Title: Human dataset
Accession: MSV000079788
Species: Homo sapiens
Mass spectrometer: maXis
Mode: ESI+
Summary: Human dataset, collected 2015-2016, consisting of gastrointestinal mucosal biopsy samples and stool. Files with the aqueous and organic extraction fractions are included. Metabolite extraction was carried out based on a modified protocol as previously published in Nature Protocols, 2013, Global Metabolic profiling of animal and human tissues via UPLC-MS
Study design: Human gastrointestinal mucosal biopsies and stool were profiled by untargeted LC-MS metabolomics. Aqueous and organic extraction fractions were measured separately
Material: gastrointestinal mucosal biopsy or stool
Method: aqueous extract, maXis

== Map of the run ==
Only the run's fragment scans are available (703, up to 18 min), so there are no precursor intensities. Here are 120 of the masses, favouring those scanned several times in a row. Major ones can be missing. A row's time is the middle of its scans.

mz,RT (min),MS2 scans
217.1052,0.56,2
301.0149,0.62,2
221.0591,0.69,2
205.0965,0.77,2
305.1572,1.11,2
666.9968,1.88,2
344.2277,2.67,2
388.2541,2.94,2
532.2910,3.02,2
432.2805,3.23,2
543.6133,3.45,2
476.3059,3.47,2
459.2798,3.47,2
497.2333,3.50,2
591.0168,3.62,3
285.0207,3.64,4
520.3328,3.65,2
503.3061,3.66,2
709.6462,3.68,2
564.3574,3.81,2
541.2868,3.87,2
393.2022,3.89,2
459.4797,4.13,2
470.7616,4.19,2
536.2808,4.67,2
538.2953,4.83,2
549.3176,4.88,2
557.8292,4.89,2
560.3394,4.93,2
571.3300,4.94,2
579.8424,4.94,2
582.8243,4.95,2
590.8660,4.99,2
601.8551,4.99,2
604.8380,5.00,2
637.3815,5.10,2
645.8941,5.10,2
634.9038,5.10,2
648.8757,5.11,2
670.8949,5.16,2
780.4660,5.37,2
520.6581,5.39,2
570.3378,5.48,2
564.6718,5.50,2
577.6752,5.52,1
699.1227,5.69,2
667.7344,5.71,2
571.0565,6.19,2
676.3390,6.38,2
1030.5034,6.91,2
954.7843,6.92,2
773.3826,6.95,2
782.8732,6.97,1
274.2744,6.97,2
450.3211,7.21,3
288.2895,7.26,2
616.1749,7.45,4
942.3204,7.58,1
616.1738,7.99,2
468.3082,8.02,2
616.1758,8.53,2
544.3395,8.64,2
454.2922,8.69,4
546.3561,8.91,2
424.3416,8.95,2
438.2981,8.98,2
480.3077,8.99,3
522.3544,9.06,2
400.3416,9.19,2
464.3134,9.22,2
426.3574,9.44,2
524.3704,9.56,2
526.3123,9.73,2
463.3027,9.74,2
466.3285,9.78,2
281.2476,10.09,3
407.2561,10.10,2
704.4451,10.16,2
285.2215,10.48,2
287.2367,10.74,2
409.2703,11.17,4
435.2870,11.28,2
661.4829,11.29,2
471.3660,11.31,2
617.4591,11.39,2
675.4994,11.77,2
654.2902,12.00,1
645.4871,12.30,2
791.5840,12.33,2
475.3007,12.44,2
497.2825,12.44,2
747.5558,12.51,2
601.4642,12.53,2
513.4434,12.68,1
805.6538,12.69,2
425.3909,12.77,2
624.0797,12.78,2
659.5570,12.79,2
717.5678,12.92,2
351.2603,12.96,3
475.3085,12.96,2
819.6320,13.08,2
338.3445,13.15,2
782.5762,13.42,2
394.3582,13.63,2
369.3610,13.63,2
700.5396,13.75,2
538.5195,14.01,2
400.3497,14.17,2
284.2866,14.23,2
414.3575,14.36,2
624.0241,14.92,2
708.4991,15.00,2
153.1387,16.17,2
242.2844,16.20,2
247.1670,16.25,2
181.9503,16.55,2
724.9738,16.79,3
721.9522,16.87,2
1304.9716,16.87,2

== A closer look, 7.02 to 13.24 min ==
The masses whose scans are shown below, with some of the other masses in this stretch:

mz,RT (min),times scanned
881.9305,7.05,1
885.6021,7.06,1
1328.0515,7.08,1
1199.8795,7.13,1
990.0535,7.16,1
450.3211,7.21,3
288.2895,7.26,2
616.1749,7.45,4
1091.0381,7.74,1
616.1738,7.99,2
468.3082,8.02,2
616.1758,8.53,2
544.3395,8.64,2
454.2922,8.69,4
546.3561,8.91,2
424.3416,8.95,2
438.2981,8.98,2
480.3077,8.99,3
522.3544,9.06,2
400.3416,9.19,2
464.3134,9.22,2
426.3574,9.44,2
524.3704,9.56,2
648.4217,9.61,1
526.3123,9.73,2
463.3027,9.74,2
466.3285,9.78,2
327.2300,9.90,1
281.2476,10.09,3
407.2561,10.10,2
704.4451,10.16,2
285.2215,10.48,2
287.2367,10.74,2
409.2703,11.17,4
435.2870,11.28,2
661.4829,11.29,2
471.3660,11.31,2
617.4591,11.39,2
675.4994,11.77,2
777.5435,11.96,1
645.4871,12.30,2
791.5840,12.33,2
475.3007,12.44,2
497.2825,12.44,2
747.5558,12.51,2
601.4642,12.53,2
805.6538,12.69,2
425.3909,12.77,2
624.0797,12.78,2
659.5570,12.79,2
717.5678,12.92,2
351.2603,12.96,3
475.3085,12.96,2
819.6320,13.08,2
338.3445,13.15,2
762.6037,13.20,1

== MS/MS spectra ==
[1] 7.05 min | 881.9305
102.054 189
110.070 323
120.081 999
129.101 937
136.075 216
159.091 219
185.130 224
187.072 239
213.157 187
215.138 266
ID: Fragments with one fitting formula: 120.081 C8H10N+, 102.054 C4H8NO2+.

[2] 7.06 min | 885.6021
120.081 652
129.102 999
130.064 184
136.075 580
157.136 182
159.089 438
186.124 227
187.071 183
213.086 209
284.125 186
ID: Fragments with one fitting formula: 120.081 C8H10N+.

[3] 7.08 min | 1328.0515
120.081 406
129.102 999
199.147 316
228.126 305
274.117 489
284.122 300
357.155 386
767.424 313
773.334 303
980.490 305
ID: Fragments with one fitting formula: 120.081 C8H10N+.

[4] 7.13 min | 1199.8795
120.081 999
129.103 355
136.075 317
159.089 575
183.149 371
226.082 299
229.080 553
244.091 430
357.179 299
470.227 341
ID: Fragments with one fitting formula: 129.103 C6H13N2O+, 120.081 C8H10N+.

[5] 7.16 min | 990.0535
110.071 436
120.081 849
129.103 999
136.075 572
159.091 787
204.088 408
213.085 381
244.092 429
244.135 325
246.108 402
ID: Fragments with one fitting formula: 129.103 C6H13N2O+, 120.081 C8H10N+.

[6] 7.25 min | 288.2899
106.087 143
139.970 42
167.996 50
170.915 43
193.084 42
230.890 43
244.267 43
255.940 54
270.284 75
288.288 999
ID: Best ion formula, uncertain: C17H38NO2+.

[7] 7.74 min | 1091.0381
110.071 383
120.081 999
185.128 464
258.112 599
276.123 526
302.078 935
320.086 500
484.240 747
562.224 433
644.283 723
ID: Fragments with one fitting formula: 120.081 C8H10N+.

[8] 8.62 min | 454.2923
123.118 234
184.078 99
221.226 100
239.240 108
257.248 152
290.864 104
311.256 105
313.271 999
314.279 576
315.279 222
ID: Best ion formula, uncertain: C21H45NO7P+. Estimated probability 0.76.
Peak assignments: 313.271 C19H37O3+; 311.256 C19H35O3+; 257.248 C16H33O2+; 221.226 C16H29+

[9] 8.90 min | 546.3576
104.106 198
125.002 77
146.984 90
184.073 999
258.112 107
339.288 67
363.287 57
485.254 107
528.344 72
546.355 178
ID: C28H53NO7P+; most likely C28H52NO7P as [M+H]+. No structure assigned. Estimated probability 0.76.
Peak assignments: 546.355 C28H53NO7P+ precursor; 528.344 C28H51NO6P+ loss of H2O; 363.287 C23H39O3+; 339.288 C21H39O3+; 258.112 C15H16NO3+; 184.073 C5H15NO4P+; 146.984 C4H4O4P+; 104.106 C5H14NO+

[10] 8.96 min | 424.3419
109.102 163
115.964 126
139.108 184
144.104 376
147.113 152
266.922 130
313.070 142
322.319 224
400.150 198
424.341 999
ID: Best ion formula, uncertain: C25H46NO4+. Some main peaks are unassigned, so the spectrum may be mixed.

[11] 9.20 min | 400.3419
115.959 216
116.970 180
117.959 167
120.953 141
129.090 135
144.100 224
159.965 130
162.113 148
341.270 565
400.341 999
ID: Ion formula C23H46NO4+; adduct and structure open. Some main peaks are unassigned, so the spectrum may be mixed.

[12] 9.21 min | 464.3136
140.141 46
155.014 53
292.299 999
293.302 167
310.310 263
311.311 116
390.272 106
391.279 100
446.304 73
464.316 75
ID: A weak lead: LPE O-18:2, C23H46NO6P, [M+H]+. This scan alone may not settle the call. Estimated probability 0.54.
Peak assignments: 464.316 C23H47NO6P+ precursor; 446.304 C23H45NO5P+ loss of H2O; 310.310 C20H40NO+; 292.299 C20H38N+

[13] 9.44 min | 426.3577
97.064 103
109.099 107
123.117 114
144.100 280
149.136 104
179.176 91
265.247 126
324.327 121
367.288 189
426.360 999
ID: Best ion formula, uncertain: C25H48NO4+.

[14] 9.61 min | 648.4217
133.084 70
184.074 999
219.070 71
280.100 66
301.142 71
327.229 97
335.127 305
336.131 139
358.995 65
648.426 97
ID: Likely the lipid PS 27:0 (C33H64NO10P, [M+H-H2O]+). Estimated probability 0.76.

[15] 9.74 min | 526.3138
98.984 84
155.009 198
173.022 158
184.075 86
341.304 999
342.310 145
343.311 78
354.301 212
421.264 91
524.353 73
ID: Likely the lipid LPS 18:0 (C24H48NO9P, [M+H]+). Estimated probability 0.75.
Peak assignments: 354.301 C21H40NO3+; 341.304 C21H41O3+; 184.075 C12H10NO+; 155.009 C3H8O5P+; 98.984 H4O4P+

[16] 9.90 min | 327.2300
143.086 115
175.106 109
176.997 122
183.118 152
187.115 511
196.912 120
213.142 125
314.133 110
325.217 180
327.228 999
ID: Ion formula C20H32NaO2+; adduct and structure open. This ion alone may not settle the call. Some main peaks are unassigned, so the spectrum may be mixed.

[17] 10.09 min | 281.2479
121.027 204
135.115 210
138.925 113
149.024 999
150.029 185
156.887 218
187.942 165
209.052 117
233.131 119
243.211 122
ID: Best ion formula, uncertain: C18H33O2+. This scan alone may not settle the call. Some main peaks are unassigned, so the spectrum may be mixed.

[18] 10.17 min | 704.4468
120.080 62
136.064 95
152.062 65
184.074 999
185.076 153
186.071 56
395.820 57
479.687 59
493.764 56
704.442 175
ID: A weak lead: PC 28:3;O2, C36H66NO10P, [M+H]+. This scan alone may not settle the call. Estimated probability 0.64.
Peak assignments: 704.442 C36H67NO10P+ precursor; 120.080 C8H10N+

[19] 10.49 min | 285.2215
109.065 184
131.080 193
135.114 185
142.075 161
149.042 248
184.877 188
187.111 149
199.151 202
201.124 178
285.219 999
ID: Best ion formula, uncertain: C20H29O+. This scan alone may not settle the call. Some main peaks are unassigned, so the spectrum may be mixed.

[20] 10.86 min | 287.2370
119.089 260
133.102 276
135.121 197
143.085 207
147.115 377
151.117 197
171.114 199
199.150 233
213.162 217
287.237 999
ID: Ion formula C20H31O+; adduct and structure open. Some main peaks are unassigned, so the spectrum may be mixed.

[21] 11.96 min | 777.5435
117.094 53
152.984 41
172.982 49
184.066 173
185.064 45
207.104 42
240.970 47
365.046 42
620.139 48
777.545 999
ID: Best ion formula, uncertain: C43H79NaO8P+. This ion alone may not settle the call.

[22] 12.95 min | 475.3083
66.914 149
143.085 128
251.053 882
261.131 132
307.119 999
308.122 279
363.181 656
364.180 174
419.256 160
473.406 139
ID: Fragments with one fitting formula: 143.085 C11H11+.

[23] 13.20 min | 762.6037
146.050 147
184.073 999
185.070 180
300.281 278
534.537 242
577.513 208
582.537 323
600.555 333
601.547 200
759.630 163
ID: Neutral losses: C6H10O5 to 600.555, C6H12O6 to 582.537.

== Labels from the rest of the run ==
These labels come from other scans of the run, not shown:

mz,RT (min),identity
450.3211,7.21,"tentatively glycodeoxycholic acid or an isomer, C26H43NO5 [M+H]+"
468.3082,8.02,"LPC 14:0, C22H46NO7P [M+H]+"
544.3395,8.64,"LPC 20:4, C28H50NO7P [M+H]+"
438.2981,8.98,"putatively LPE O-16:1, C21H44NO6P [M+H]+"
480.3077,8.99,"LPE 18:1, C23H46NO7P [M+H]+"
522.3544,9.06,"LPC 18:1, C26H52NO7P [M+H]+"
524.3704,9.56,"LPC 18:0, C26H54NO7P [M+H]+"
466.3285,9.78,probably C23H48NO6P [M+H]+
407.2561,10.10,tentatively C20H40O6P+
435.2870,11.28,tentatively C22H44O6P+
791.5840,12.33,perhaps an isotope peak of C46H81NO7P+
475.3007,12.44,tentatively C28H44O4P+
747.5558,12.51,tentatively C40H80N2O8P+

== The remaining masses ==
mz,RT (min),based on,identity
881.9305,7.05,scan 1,unassigned
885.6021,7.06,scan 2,unassigned
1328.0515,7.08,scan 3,unassigned
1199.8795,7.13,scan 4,unassigned
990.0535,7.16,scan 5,unassigned
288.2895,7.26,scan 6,tentatively C17H38NO2+
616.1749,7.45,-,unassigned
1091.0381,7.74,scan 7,unassigned
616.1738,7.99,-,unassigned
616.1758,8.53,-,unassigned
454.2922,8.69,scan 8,tentatively C21H45NO7P+
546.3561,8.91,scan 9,probably C28H52NO7P [M+H]+
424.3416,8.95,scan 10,tentatively C25H46NO4+ (the spectrum may be mixed)
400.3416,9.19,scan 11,probably C23H46NO4+ (the spectrum may be mixed)
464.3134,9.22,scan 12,"tentatively LPE O-18:2, C23H46NO6P [M+H]+"
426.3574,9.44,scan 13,tentatively C25H48NO4+
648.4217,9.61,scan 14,"likely PS 27:0, C33H64NO10P [M+H-H2O]+"
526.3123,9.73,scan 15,"likely LPS 18:0, C24H48NO9P [M+H]+"
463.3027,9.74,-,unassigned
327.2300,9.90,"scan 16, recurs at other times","probably C20H32NaO2+ (the spectrum may be mixed) (perhaps background, or a peak's tail)"
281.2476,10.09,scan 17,tentatively C18H33O2+ (the spectrum may be mixed)
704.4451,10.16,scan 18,"tentatively PC 28:3;O2, C36H66NO10P [M+H]+"
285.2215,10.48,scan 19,tentatively C20H29O+ (the spectrum may be mixed)
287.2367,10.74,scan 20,probably C20H31O+ (the spectrum may be mixed)
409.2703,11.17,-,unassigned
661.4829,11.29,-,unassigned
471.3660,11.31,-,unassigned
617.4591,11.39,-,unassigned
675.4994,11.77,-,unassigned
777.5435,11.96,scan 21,tentatively C43H79NaO8P+
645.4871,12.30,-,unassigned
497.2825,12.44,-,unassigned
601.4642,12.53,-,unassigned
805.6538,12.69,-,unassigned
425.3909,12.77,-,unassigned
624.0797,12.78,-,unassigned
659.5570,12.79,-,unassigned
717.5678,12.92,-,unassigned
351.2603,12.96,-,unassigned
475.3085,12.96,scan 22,unassigned
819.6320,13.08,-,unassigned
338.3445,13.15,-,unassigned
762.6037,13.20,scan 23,unassigned